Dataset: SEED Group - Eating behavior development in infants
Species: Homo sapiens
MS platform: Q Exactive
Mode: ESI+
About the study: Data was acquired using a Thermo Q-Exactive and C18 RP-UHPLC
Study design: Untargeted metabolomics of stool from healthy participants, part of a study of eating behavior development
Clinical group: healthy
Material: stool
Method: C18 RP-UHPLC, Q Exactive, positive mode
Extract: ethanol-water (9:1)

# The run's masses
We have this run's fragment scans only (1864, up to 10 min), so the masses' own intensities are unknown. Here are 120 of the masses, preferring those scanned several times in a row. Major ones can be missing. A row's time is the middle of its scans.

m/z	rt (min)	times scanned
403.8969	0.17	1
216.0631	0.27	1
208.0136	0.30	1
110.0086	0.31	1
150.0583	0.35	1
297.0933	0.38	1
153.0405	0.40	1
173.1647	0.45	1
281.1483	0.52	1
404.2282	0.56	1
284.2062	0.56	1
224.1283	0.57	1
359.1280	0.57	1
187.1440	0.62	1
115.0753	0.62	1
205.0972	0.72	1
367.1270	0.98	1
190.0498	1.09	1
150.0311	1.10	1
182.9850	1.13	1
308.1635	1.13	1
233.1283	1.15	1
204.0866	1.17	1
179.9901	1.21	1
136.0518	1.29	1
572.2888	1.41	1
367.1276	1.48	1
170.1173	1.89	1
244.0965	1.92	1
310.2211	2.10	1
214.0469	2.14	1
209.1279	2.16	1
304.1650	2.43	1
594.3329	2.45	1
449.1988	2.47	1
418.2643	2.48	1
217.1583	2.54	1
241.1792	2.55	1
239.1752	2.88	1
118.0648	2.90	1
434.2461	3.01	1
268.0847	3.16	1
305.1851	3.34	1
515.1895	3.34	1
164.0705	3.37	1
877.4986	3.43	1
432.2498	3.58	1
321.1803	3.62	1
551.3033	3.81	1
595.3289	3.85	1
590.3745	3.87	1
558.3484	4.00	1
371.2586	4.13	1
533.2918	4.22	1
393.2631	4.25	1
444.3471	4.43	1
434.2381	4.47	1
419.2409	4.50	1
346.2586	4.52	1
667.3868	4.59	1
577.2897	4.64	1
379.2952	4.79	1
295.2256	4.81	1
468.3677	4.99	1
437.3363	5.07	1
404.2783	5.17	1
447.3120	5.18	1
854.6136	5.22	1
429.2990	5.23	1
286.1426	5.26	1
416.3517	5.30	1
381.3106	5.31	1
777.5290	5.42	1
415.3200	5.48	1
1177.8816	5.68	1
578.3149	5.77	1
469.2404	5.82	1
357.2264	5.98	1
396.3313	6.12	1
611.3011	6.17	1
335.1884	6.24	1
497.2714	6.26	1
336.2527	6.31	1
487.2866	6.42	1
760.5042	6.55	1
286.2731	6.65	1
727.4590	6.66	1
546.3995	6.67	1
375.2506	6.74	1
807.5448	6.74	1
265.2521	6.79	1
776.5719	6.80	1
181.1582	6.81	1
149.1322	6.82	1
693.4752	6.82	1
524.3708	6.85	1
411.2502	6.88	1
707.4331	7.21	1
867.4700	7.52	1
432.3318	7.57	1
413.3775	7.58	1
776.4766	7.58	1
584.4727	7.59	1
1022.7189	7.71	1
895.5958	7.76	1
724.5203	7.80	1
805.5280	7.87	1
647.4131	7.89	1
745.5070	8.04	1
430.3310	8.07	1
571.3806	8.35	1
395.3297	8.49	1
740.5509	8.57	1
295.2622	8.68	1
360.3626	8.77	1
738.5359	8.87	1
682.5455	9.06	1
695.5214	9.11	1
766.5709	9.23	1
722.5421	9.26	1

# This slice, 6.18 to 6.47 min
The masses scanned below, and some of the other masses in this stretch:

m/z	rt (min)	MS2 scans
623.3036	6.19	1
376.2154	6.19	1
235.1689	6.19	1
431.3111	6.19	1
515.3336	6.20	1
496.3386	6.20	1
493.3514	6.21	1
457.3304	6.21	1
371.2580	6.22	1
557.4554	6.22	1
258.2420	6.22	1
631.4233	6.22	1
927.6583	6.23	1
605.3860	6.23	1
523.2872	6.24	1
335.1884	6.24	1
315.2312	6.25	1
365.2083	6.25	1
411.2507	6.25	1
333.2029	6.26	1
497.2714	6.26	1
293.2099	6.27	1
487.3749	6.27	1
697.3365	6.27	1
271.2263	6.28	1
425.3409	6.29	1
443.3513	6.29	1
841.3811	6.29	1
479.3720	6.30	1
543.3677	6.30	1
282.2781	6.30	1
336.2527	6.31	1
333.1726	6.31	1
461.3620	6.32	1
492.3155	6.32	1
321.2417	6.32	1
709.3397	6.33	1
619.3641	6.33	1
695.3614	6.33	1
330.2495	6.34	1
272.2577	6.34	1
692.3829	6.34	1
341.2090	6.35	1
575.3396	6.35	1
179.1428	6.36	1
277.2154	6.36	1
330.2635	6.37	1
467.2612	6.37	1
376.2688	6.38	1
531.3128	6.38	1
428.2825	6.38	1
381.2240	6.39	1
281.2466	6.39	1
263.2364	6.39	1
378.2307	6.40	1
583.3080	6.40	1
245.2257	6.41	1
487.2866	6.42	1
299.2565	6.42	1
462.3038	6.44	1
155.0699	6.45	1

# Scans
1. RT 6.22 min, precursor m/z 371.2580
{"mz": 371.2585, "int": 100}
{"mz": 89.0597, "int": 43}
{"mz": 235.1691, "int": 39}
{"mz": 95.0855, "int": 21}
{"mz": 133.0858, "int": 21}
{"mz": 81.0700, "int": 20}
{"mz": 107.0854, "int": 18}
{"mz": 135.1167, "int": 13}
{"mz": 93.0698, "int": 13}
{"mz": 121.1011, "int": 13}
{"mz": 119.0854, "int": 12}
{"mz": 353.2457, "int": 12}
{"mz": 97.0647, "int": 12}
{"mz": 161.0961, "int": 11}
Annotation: Small ions: 135.1167 C10H15+, 133.0858 C6H13O3+, 121.1011 C9H13+, 119.0854 C9H11+, 107.0854 C8H11+, 97.0647 C6H9O+, 95.0855 C7H11+, 93.0698 C7H9+, 89.0597 C4H9O2+, 81.0700 C6H9+. No confident formula. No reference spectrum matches.

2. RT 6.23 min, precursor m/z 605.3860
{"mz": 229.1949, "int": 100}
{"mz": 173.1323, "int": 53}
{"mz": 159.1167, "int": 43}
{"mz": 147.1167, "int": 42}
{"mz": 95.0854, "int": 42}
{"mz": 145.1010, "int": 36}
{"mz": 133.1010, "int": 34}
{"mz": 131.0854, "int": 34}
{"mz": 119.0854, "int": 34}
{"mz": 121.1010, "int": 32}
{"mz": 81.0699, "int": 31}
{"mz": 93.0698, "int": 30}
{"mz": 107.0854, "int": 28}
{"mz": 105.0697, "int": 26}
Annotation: Ion C29H58NaO11+, likely [M+Na]+ of C29H58O11; structure open. This ion alone may not settle the call. (p = 0.70).
Fragment ions: 81.0699 C6H9+ | 93.0698 C7H9+ | 95.0854 C7H11+ | 105.0697 C8H9+ | 107.0854 C8H11+ | 119.0854 C9H11+ | 121.1010 C9H13+ | 131.0854 C10H11+ | 133.1010 C10H13+ | 145.1010 C11H13+ | 147.1167 C11H15+ | 159.1167 C12H15+ | 173.1323 C13H17+ | 229.1949 C17H25+

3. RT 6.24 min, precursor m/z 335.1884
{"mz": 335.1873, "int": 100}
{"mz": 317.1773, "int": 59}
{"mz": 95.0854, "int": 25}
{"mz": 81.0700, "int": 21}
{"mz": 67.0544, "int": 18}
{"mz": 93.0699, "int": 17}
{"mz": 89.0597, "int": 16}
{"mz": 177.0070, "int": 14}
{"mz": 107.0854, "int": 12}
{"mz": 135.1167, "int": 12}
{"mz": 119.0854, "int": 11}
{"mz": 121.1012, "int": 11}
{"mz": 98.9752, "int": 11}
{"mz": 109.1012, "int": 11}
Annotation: Precursor loses H2O to 317.1773. Small ions: 135.1167 C10H15+, 121.1012 C9H13+, 119.0854 C9H11+, 109.1012 C8H13+, 107.0854 C8H11+, 95.0854 C7H11+, 93.0699 C7H9+, 89.0597 C4H9O2+, 81.0700 C6H9+, 67.0544 C5H7+. Tentative formulas, best first: C16H31O5S+ 0.13. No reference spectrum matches.

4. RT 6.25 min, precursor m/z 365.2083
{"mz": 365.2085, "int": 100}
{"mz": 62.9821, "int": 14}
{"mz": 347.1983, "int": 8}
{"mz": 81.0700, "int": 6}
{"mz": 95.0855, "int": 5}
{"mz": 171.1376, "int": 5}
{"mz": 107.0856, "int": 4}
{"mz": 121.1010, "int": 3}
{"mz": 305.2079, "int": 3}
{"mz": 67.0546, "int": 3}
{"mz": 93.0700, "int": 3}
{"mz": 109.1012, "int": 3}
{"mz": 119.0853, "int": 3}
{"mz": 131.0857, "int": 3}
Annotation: Precursor loses H2O to 347.1983. Small ions: 131.0857 C10H11+, 121.1010 C9H13+, 119.0853 C9H11+, 109.1012 C8H13+, 107.0856 C8H11+, 95.0855 C7H11+, 93.0700 C7H9+, 81.0700 C6H9+, 67.0546 C5H7+. No confident formula. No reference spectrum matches.

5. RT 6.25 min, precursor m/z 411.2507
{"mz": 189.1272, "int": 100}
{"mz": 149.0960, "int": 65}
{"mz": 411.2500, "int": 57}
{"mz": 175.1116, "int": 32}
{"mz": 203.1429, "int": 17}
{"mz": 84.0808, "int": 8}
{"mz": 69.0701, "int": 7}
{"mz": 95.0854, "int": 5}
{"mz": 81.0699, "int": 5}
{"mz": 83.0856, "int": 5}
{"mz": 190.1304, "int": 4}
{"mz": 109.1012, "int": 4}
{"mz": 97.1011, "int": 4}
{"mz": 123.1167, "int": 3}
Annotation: Small ions: 149.0960 C10H13O+, 95.0854 C7H11+, 84.0808 C5H10N+, 83.0856 C6H11+, 81.0699 C6H9+, 69.0701 C5H9+. No confident formula. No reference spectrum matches.

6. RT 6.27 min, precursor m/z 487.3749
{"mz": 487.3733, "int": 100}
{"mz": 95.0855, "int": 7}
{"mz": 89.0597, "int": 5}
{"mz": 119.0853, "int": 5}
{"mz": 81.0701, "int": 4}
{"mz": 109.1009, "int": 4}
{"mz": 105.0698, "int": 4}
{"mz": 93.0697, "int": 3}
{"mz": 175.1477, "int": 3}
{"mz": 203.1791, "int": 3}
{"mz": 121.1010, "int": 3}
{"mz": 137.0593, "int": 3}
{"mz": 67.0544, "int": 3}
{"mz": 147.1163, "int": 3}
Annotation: Small ions: 147.1163 C11H15+, 121.1010 C9H13+, 119.0853 C9H11+, 109.1009 C8H13+, 105.0698 C8H9+, 95.0855 C7H11+, 93.0697 C7H9+, 89.0597 C4H9O2+, 81.0701 C6H9+, 67.0544 C5H7+. Tentative formulas, best first: C26H51N2O6+ 0.16. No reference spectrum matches.

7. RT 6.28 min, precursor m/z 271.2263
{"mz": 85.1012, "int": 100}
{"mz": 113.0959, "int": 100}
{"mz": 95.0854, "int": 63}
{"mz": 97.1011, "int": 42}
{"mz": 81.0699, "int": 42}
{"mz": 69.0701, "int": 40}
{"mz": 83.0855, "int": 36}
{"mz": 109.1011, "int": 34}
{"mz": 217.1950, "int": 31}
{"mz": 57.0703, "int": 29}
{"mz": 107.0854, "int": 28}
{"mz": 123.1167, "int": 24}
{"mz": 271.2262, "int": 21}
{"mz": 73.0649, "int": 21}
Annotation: Ion C16H31O3+, likely [M+H]+ of C16H30O3; structure open. (p = 0.88).
Fragment ions: 57.0703 C4H9+ | 69.0701 C5H9+ | 73.0649 C4H9O+ | 81.0699 C6H9+ | 83.0855 C6H11+ | 85.1012 C6H13+ | 95.0854 C7H11+ | 97.1011 C7H13+ | 107.0854 C8H11+ | 109.1011 C8H13+ | 113.0959 C7H13O+ | 123.1167 C9H15+ | 217.1950 C16H25+ | 271.2262 C16H31O3+ (precursor)

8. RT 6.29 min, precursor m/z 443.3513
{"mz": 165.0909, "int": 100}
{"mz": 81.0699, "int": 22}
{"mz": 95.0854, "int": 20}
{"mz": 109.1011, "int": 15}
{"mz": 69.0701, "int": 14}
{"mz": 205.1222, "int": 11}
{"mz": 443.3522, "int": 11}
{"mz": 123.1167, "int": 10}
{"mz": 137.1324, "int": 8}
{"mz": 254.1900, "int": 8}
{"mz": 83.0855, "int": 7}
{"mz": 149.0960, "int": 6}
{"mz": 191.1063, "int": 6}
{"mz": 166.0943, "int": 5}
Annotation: Composition C29H47O3+; not identified further. (p = 1.00).
Candidates, with the chance of each: 13'-carboxy-alpha-tocopherol, Cc1c(C)c2c(c(C)c1O)CCC(C)(CCCC(C)CCCC(C)CCCC(C)C(=O)O)O2 as [M+H-H2O]+ 0.14 | CC(C)=CCCC(C)=CCCC(C)=CCCC(C)(O)CCc1c(C)c(O)c(C)c(C)c1O as [M+H]+ 0.13 | something else 0.73
Fragment ions: 69.0701 C5H9+ | 81.0699 C6H9+ | 83.0855 C6H11+ | 95.0854 C7H11+ | 109.1011 C8H13+ | 123.1167 C9H15+ | 137.1324 C10H17+ | 149.0960 C10H13O+ | 165.0909 C10H13O2+ | 191.1063 C12H15O2+ | 205.1222 C13H17O2+ | 443.3522 C29H47O3+ (precursor)

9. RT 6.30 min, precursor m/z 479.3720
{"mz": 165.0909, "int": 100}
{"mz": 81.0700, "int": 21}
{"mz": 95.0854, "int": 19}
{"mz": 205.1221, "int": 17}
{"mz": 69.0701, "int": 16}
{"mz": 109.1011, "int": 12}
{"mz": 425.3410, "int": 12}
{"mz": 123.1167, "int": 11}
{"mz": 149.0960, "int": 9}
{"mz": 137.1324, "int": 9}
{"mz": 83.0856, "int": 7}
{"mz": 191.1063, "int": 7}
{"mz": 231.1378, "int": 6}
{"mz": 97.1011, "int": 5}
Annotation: Ion C29H51O5+, likely [M+H]+ of C29H50O5; structure open. (p = 0.96).
Fragment ions: 69.0701 C5H9+ | 81.0700 C6H9+ | 83.0856 C6H11+ | 95.0854 C7H11+ | 97.1011 C7H13+ | 109.1011 C8H13+ | 123.1167 C9H15+ | 137.1324 C10H17+ | 149.0960 C10H13O+ | 165.0909 C10H13O2+ | 191.1063 C12H15O2+ | 205.1221 C13H17O2+ | 231.1378 C15H19O2+ | 425.3410 C29H45O2+

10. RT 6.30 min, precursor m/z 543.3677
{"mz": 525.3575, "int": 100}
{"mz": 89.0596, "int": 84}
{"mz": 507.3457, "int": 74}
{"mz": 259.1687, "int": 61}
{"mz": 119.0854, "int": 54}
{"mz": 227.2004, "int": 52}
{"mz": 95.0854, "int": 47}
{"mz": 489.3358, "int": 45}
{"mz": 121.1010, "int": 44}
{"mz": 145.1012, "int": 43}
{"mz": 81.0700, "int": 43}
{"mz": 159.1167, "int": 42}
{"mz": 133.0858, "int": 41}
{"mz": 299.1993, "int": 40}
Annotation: Composition C33H51O6+; not identified further. (p = 0.94).
Fragment ions: 81.0700 C6H9+ | 95.0854 C7H11+ | 119.0854 C9H11+ | 121.1010 C9H13+ | 145.1012 C11H13+ | 159.1167 C12H15+ | 227.2004 C14H27O2+ | 259.1687 C17H23O2+ | 299.1993 C20H27O2+ | 489.3358 C33H45O3+ | 507.3457 C33H47O4+ | 525.3575 C33H49O5+

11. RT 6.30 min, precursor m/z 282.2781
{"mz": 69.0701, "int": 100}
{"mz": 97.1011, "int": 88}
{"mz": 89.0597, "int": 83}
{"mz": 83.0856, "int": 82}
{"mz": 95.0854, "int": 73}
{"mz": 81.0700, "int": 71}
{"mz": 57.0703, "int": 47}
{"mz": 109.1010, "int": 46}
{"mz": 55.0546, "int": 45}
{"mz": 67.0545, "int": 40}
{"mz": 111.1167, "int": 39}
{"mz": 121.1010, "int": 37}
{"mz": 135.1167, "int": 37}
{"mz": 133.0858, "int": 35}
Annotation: Composition C18H36NO+; not identified further. (p = 1.00).
Fragment ions: 55.0546 C4H7+ | 57.0703 C4H9+ | 67.0545 C5H7+ | 69.0701 C5H9+ | 81.0700 C6H9+ | 83.0856 C6H11+ | 95.0854 C7H11+ | 97.1011 C7H13+ | 109.1010 C8H13+ | 111.1167 C8H15+ | 121.1010 C9H13+ | 135.1167 C10H15+

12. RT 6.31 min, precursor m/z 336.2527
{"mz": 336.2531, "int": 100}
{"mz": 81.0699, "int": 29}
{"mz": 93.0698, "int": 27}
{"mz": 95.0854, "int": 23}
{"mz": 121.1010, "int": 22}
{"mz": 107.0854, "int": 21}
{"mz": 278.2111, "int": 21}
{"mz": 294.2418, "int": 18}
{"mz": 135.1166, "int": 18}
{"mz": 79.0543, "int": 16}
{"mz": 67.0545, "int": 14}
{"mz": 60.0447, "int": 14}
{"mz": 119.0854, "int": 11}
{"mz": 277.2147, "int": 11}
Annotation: Composition C20H34NO3+; not identified further. (p = 1.00).
Fragment ions: 60.0447 C2H6NO+ | 67.0545 C5H7+ | 79.0543 C6H7+ | 81.0699 C6H9+ | 93.0698 C7H9+ | 95.0854 C7H11+ | 107.0854 C8H11+ | 119.0854 C9H11+ | 121.1010 C9H13+ | 135.1166 C10H15+ | 277.2147 C18H29O2+ | 278.2111 C17H28NO2+ | 294.2418 C18H32NO2+ | 336.2531 C20H34NO3+ (precursor)

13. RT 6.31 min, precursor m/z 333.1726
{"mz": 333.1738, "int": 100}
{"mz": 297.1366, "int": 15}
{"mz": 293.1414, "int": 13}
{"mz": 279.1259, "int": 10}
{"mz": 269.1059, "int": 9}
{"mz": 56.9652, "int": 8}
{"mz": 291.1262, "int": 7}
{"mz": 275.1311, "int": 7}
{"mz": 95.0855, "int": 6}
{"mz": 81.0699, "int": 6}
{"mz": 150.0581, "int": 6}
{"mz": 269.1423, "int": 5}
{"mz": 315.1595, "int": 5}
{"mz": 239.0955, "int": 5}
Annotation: Precursor loses C3H6 to 291.1262. Small ions: 95.0855 C7H11+, 81.0699 C6H9+. No confident formula. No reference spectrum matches.

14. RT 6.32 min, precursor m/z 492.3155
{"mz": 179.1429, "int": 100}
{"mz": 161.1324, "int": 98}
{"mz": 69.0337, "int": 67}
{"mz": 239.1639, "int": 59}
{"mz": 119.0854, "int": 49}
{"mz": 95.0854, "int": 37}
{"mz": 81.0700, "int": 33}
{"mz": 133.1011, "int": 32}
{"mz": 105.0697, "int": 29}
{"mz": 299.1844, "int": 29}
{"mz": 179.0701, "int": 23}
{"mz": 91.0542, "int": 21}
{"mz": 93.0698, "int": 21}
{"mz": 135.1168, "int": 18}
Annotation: Ion C24H46NO9+, likely [M+NH4]+ of C24H42O9; structure open. (p = 0.94).
Fragment ions: 69.0337 C4H5O+ | 81.0700 C6H9+ | 91.0542 C7H7+ | 93.0698 C7H9+ | 95.0854 C7H11+ | 105.0697 C8H9+ | 119.0854 C9H11+ | 133.1011 C10H13+ | 135.1168 C10H15+ | 161.1324 C12H17+ | 179.0701 C10H11O3+ | 179.1429 C12H19O+ | 239.1639 C14H23O3+ | 299.1844 C16H27O5+

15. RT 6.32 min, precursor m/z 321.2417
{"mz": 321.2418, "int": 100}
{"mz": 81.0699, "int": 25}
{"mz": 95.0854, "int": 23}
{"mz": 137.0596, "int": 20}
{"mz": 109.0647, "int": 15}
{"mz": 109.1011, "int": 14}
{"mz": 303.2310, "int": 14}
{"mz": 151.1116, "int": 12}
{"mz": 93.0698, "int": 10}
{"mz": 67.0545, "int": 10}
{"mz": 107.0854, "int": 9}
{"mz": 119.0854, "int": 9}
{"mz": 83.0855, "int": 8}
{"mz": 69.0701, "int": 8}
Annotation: Composition C20H33O3+; not identified further. (p = 1.00).
Fragment ions: 67.0545 C5H7+ | 69.0701 C5H9+ | 81.0699 C6H9+ | 83.0855 C6H11+ | 93.0698 C7H9+ | 95.0854 C7H11+ | 107.0854 C8H11+ | 109.0647 C7H9O+ | 109.1011 C8H13+ | 119.0854 C9H11+ | 137.0596 C8H9O2+ | 151.1116 C10H15O+ | 303.2310 C20H31O2+ | 321.2418 C20H33O3+ (precursor)

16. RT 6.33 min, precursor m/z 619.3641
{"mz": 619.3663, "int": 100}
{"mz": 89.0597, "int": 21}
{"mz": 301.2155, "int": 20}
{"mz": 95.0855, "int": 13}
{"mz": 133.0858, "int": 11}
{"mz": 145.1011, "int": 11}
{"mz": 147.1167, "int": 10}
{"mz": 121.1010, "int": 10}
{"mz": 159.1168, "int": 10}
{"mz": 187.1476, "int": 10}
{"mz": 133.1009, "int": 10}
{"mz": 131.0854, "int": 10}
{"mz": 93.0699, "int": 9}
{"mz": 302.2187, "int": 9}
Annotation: Ion C29H56NaO12+, likely [M+Na]+ of C29H56O12; structure open. This ion alone may not settle the call. (p = 0.81).
Fragment ions: 89.0597 C4H9O2+ | 93.0699 C7H9+ | 95.0855 C7H11+ | 121.1010 C9H13+ | 131.0854 C10H11+ | 133.0858 C6H13O3+ | 133.1009 C10H13+ | 145.1011 C11H13+ | 147.1167 C11H15+ | 159.1168 C12H15+ | 187.1476 C14H19+ | 301.2155 C20H29O2+ | 619.3663 C29H56NaO12+ (precursor)

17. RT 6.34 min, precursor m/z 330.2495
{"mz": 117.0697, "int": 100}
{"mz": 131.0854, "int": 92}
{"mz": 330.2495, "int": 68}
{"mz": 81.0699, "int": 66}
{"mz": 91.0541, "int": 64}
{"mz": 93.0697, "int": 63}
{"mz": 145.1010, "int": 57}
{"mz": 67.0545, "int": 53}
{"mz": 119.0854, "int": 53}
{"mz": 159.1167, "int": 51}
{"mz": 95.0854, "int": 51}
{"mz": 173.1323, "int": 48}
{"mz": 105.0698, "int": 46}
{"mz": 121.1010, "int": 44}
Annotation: Small ions: 121.1010 C9H13+, 119.0854 C9H11+, 117.0697 C9H9+, 105.0698 C8H9+, 95.0854 C7H11+, 93.0697 C7H9+, 91.0541 C7H7+, 81.0699 C6H9+, 67.0545 C5H7+. No confident formula. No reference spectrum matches.

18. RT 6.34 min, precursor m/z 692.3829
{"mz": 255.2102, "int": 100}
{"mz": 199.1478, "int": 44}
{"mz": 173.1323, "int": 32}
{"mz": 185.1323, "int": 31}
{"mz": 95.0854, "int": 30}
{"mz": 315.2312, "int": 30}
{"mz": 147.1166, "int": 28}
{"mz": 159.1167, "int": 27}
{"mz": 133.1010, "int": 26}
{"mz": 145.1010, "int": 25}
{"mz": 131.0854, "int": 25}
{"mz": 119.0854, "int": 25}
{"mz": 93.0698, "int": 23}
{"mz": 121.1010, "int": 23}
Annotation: Tentative formulas, best first: C33H58NO14+ 0.60. Top candidate: [M+NH4]+ of C33H54O14. Under C33H58NO14+: assigned ions: 315.2312 C21H31O2+, 255.2102 C19H27+, 199.1478 C15H19+, 185.1323 C14H17+, 173.1323 C13H17+, 159.1167 C12H15+, 147.1166 C11H15+, 145.1010 C11H13+, 133.1010 C10H13+, 131.0854 C10H11+, 121.1010 C9H13+, 119.0854 C9H11+, 95.0854 C7H11+, 93.0698 C7H9+. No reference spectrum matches.

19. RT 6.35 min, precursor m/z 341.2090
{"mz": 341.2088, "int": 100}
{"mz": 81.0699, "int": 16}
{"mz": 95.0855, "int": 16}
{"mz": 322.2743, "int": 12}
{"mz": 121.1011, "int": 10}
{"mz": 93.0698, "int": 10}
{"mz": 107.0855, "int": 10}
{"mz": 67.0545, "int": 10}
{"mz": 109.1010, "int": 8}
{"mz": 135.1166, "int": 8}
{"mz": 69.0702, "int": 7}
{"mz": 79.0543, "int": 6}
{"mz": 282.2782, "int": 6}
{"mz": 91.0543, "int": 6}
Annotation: Small ions: 135.1166 C10H15+, 121.1011 C9H13+, 109.1010 C8H13+, 107.0855 C8H11+, 95.0855 C7H11+, 93.0698 C7H9+, 91.0543 C7H7+, 81.0699 C6H9+, 79.0543 C6H7+, 69.0702 C5H9+, 67.0545 C5H7+. No confident formula. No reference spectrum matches.

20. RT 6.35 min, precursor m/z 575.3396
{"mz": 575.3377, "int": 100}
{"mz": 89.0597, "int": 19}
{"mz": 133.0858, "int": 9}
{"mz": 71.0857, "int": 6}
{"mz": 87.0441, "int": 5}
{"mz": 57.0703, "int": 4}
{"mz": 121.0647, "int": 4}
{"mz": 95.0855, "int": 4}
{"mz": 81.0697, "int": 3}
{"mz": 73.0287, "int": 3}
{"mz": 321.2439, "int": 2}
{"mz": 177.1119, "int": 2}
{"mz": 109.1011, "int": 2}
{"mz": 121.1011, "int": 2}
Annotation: Small ions: 133.0858 C6H13O3+, 121.1011 C9H13+, 121.0647 C8H9O+, 109.1011 C8H13+, 95.0855 C7H11+, 89.0597 C4H9O2+, 87.0441 C4H7O2+, 81.0697 C6H9+, 73.0287 C3H5O2+, 71.0857 C5H11+, 57.0703 C4H9+. Tentative formulas, best first: C29H51O11+ 0.29. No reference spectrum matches.

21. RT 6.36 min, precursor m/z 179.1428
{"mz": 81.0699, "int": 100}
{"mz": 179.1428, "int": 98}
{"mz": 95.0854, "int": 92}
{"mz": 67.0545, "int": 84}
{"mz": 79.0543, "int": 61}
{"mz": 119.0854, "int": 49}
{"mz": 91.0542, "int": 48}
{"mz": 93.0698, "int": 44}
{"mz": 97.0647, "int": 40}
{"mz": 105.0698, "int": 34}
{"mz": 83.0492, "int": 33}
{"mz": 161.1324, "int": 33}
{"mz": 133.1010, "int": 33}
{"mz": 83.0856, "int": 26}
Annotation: Composition C12H19O+; not identified further. (p = 0.99).
Fragment ions: 67.0545 C5H7+ | 79.0543 C6H7+ | 81.0699 C6H9+ | 83.0492 C5H7O+ | 83.0856 C6H11+ | 91.0542 C7H7+ | 93.0698 C7H9+ | 95.0854 C7H11+ | 97.0647 C6H9O+ | 105.0698 C8H9+ | 119.0854 C9H11+ | 133.1010 C10H13+ | 161.1324 C12H17+ | 179.1428 C12H19O+ (precursor)

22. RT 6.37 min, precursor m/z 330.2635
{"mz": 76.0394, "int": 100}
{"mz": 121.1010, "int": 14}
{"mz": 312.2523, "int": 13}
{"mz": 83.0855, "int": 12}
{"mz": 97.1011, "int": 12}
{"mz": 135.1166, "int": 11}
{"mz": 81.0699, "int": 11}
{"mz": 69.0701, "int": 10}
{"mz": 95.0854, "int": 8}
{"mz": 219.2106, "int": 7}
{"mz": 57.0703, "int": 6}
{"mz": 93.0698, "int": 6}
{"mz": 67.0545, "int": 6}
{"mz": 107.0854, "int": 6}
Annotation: Putatively 3-hydroxyhexadecanoyl glycine (C18H35NO4, [M+H]+): CCCCCCCCCCCCCC(O)CC(=O)NCC(=O)O Chain, branch and double-bond positions are not determined.
Fragment ions: 57.0703 C4H9+ | 67.0545 C5H7+ | 69.0701 C5H9+ | 76.0394 C2H6NO2+ | 81.0699 C6H9+ | 83.0855 C6H11+ | 93.0698 C7H9+ | 95.0854 C7H11+ | 97.1011 C7H13+ | 107.0854 C8H11+ | 121.1010 C9H13+ | 135.1166 C10H15+ | 219.2106 C16H27+ | 312.2523 C18H34NO3+

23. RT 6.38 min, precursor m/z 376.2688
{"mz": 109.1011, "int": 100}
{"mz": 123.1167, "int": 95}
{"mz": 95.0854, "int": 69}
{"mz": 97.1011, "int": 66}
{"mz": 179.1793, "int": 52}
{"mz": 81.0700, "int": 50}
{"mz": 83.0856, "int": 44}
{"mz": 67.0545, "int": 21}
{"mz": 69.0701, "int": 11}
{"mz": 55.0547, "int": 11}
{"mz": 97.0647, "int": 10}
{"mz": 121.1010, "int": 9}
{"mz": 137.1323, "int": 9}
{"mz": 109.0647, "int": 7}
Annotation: Ion C19H38NO6+, likely [M+NH4]+ of C19H34O6; structure open. (p = 0.97).
Candidates for C19H34O6 [M+NH4]+, with the chance of each: (8,10-diacetyloxy-5,7,9-trimethyldecyl) acetate, CC(=O)OCCCCC(C)CC(C)C(OC(C)=O)C(C)COC(C)=O 0.08 | 2,2-bis(acetyloxymethyl)undecyl acetate, CCCCCCCCCC(COC(C)=O)(COC(C)=O)COC(C)=O 0.06 | CCCCCCCCCCC(OC(C)=O)C(COC(C)=O)OC(C)=O (in silico) 0.03 | something else 0.83
Fragment ions: 55.0547 C4H7+ | 67.0545 C5H7+ | 69.0701 C5H9+ | 81.0700 C6H9+ | 83.0856 C6H11+ | 95.0854 C7H11+ | 97.0647 C6H9O+ | 97.1011 C7H13+ | 109.0647 C7H9O+ | 109.1011 C8H13+ | 121.1010 C9H13+ | 123.1167 C9H15+ | 137.1323 C10H17+ | 179.1793 C13H23+

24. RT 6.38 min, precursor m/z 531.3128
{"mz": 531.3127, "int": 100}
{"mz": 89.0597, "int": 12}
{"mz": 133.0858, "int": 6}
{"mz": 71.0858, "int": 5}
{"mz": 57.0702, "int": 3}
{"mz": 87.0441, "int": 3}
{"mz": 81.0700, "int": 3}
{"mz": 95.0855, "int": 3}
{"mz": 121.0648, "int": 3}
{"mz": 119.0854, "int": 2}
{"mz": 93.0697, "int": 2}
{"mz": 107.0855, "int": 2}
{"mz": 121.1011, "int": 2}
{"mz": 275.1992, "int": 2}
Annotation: Small ions: 133.0858 C6H13O3+, 121.1011 C9H13+, 121.0648 C8H9O+, 119.0854 C9H11+, 107.0855 C8H11+, 95.0855 C7H11+, 93.0697 C7H9+, 89.0597 C4H9O2+, 87.0441 C4H7O2+, 81.0700 C6H9+, 71.0858 C5H11+, 57.0702 C4H9+. No confident formula. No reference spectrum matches.

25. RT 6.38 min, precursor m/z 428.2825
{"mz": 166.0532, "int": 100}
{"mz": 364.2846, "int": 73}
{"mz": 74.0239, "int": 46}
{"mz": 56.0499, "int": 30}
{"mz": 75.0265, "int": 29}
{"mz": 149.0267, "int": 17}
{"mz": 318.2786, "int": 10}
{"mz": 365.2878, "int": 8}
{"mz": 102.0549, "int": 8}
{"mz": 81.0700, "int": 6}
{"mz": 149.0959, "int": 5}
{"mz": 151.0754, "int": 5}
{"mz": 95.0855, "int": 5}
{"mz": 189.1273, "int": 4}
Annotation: Ion C23H42NO4S+, likely [M+H]+ of C23H41NO4S; structure open. (p = 0.97).
Fragment ions: 56.0499 C3H6N+ | 74.0239 C2H4NO2+ | 75.0265 C3H7S+ | 81.0700 C6H9+ | 95.0855 C7H11+ | 102.0549 C4H8NO2+ | 149.0267 C5H9O3S+ | 149.0959 C10H13O+ | 151.0754 C9H11O2+ | 166.0532 C5H12NO3S+ | 318.2786 C21H36NO+ | 364.2846 C22H38NO3+

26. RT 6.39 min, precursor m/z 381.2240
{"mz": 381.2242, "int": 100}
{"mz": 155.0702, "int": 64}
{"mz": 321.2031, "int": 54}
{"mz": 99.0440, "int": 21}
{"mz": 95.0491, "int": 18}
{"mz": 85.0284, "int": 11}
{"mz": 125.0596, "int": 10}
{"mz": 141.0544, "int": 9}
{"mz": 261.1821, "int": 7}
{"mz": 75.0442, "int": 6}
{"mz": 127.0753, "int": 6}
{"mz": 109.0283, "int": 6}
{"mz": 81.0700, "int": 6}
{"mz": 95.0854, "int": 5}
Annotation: Appears at about the same time as scan 23, and the two masses fit one molecule, C19H34O6, as [M+NH4]+ there and [M+Na]+ here. The ion is then C19H34NaO6+.
Fragment ions: 75.0442 C3H7O2+ | 81.0700 C6H9+ | 85.0284 C4H5O2+ | 95.0491 C6H7O+ | 95.0854 C7H11+ | 99.0440 C5H7O2+ | 109.0283 C6H5O2+ | 125.0596 C7H9O2+ | 127.0753 C7H11O2+ | 141.0544 C7H9O3+ | 155.0702 C8H11O3+ | 261.1821 C15H26NaO2+ | 321.2031 C17H30NaO4+ | 381.2242 C19H34NaO6+ (precursor)

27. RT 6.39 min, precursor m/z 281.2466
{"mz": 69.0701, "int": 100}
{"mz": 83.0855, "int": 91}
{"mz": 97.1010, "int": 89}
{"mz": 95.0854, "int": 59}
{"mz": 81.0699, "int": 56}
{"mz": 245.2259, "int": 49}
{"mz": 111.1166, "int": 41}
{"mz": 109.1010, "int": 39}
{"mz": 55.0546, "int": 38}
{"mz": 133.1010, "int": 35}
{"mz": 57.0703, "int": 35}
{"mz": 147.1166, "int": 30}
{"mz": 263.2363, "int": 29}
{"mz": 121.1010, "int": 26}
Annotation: Composition C18H33O2+; not identified further. (p = 1.00). Likely class: Fatty Acyls.
Fragment ions: 55.0546 C4H7+ | 57.0703 C4H9+ | 69.0701 C5H9+ | 81.0699 C6H9+ | 83.0855 C6H11+ | 95.0854 C7H11+ | 97.1010 C7H13+ | 109.1010 C8H13+ | 111.1166 C8H15+ | 121.1010 C9H13+ | 133.1010 C10H13+ | 147.1166 C11H15+ | 245.2259 C18H29+ | 263.2363 C18H31O+

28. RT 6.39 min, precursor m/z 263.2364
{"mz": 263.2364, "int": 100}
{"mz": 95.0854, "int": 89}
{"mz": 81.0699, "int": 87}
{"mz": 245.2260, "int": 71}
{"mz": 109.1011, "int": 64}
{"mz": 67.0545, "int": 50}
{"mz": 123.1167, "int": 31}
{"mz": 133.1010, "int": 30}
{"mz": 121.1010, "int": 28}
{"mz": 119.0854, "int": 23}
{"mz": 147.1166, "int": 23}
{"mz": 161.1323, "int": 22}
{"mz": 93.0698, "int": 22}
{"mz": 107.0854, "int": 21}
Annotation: Composition C18H31O+; not identified further. (p = 1.00).
Fragment ions: 67.0545 C5H7+ | 81.0699 C6H9+ | 93.0698 C7H9+ | 95.0854 C7H11+ | 107.0854 C8H11+ | 109.1011 C8H13+ | 119.0854 C9H11+ | 121.1010 C9H13+ | 123.1167 C9H15+ | 133.1010 C10H13+ | 147.1166 C11H15+ | 161.1323 C12H17+ | 245.2260 C18H29+ | 263.2364 C18H31O+ (precursor)

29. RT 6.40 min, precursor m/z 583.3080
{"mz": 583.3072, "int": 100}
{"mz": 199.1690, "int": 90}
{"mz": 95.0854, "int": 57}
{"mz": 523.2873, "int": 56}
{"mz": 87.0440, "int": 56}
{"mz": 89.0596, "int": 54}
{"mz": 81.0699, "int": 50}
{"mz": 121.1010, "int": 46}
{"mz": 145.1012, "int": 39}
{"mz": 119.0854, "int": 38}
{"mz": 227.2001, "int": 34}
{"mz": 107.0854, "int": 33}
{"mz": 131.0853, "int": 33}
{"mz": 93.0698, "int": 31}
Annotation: Precursor loses C2H4O2 to 523.2873. Small ions: 145.1012 C11H13+, 131.0853 C10H11+, 121.1010 C9H13+, 119.0854 C9H11+, 107.0854 C8H11+, 95.0854 C7H11+, 93.0698 C7H9+, 89.0596 C4H9O2+, 87.0440 C4H7O2+, 81.0699 C6H9+. Tentative formulas, best first: C30H47O11+ 0.16. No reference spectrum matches.

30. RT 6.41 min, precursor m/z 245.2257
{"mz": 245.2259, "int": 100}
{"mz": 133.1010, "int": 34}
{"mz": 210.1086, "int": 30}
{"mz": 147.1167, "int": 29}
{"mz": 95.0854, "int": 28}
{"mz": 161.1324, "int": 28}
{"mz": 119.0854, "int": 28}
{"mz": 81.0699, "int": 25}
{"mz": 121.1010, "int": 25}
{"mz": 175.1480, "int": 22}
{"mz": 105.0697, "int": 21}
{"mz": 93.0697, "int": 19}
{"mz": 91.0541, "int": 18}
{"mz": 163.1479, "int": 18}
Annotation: Composition C18H29+; not identified further. (p = 1.00).
Fragment ions: 81.0699 C6H9+ | 91.0541 C7H7+ | 93.0697 C7H9+ | 95.0854 C7H11+ | 105.0697 C8H9+ | 119.0854 C9H11+ | 121.1010 C9H13+ | 133.1010 C10H13+ | 147.1167 C11H15+ | 161.1324 C12H17+ | 163.1479 C12H19+ | 175.1480 C13H19+ | 245.2259 C18H29+ (precursor)

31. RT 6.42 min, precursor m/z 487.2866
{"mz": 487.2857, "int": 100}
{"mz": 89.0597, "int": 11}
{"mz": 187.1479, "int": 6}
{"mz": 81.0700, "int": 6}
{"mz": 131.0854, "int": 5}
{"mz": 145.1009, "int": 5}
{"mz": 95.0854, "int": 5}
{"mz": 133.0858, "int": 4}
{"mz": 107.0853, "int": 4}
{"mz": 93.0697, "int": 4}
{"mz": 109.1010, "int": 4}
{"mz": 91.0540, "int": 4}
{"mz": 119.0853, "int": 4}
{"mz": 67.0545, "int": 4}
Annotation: Small ions: 145.1009 C11H13+, 133.0858 C6H13O3+, 131.0854 C10H11+, 119.0853 C9H11+, 109.1010 C8H13+, 107.0853 C8H11+, 95.0854 C7H11+, 93.0697 C7H9+, 91.0540 C7H7+, 89.0597 C4H9O2+, 81.0700 C6H9+, 67.0545 C5H7+. No confident formula. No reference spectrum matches.

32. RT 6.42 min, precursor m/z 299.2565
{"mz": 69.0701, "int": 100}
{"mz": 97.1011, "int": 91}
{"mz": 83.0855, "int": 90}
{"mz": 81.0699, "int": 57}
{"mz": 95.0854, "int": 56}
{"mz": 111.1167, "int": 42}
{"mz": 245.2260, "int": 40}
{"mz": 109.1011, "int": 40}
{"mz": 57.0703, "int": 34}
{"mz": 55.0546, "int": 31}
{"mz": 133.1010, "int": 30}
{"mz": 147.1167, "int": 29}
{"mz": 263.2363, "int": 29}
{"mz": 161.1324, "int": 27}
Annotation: Composition C18H35O3+; not identified further. (p = 1.00).
Fragment ions: 55.0546 C4H7+ | 57.0703 C4H9+ | 69.0701 C5H9+ | 81.0699 C6H9+ | 83.0855 C6H11+ | 95.0854 C7H11+ | 97.1011 C7H13+ | 109.1011 C8H13+ | 111.1167 C8H15+ | 133.1010 C10H13+ | 147.1167 C11H15+ | 161.1324 C12H17+ | 245.2260 C18H29+ | 263.2363 C18H31O+

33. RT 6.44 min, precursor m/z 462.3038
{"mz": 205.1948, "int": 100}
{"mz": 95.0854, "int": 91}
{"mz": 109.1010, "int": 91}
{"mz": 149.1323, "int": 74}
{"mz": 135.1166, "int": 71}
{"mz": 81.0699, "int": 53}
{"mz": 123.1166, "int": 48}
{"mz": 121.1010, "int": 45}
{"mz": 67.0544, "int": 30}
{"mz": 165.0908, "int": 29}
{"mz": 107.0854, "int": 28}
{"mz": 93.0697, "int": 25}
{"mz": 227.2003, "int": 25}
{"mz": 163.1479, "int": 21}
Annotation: Ion C23H44NO8+, likely [M+NH4]+ of C23H40O8; structure open. (p = 0.96). Likely class: Carboxylic acids and derivatives.
Fragment ions: 67.0544 C5H7+ | 81.0699 C6H9+ | 93.0697 C7H9+ | 95.0854 C7H11+ | 107.0854 C8H11+ | 109.1010 C8H13+ | 121.1010 C9H13+ | 123.1166 C9H15+ | 135.1166 C10H15+ | 149.1323 C11H17+ | 163.1479 C12H19+ | 165.0908 C10H13O2+ | 205.1948 C15H25+ | 227.2003 C14H27O2+

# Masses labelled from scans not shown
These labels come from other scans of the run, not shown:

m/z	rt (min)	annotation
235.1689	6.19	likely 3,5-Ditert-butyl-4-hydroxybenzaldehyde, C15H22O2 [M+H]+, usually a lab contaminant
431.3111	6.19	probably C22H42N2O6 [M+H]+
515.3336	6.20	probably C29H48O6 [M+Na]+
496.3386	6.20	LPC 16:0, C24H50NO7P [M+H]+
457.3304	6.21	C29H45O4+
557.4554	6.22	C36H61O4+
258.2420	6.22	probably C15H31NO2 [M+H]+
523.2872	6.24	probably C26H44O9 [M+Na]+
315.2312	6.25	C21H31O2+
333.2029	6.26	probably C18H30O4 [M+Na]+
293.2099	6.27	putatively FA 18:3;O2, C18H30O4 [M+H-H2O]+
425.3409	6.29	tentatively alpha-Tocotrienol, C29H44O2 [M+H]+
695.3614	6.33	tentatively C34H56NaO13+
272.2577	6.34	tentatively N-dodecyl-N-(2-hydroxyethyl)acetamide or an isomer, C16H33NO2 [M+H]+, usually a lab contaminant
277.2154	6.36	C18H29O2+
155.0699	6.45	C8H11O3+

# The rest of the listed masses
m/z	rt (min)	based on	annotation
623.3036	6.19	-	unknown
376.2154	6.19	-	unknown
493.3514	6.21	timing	probably [M+H]+ of the molecule that gives 515.3336 (C29H48O6)
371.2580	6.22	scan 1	unknown
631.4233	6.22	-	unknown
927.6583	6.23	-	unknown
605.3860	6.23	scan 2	probably C29H58O11 [M+Na]+
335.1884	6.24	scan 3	unknown
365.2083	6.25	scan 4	unknown
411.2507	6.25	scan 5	unknown
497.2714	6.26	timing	probably [M+Na]+ of the molecule that gives 492.3155 (C24H42O9)
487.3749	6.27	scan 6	unknown
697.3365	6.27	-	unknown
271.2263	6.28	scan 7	probably C16H30O3 [M+H]+
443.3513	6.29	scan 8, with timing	probably [M+H-2H2O]+ of the molecule that gives 479.3720 (C29H50O5)
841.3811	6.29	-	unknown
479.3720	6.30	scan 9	probably C29H50O5 [M+H]+
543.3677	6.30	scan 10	C33H51O6+
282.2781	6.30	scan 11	C18H36NO+
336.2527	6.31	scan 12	C20H34NO3+
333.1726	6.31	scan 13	unknown
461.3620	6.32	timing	probably [M+H-H2O]+ of the molecule that gives 479.3720 (C29H50O5)
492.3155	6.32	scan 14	probably C24H42O9 [M+NH4]+
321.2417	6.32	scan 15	C20H33O3+
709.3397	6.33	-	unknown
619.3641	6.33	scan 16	probably C29H56O12 [M+Na]+
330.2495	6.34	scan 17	unknown
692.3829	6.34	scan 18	unknown
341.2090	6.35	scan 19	unknown
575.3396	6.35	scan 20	unknown
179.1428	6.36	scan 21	C12H19O+
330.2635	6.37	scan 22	putatively 3-hydroxyhexadecanoyl glycine or an isomer, C18H35NO4 [M+H]+
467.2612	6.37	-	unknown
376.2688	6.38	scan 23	probably C19H34O6 [M+NH4]+
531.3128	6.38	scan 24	unknown
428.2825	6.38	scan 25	probably C23H41NO4S [M+H]+
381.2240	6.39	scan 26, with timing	probably [M+Na]+ of the molecule that gives 376.2688 (C19H34O6)
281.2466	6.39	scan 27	C18H33O2+
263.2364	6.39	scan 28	C18H31O+
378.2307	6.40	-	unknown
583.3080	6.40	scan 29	unknown
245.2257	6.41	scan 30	C18H29+
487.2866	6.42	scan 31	unknown
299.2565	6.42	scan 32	C18H35O3+
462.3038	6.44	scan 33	probably C23H40O8 [M+NH4]+

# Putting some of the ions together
- At 6.20 min, 2 masses probably come from one molecule, C29H48O6: 515.3336 [M+Na]+ and 493.3514 [M+H]+.
- At 6.30 min, 3 masses probably come from one molecule, C29H50O5: 479.3720 [M+H]+, 461.3620 [M+H-H2O]+ and 443.3513 [M+H-2H2O]+.
- At 6.32 min, 2 masses probably come from one molecule, C24H42O9: 492.3155 [M+NH4]+ and 497.2714 [M+Na]+.
- At 6.38 min, 2 masses probably come from one molecule, C19H34O6: 376.2688 [M+NH4]+ and 381.2240 [M+Na]+.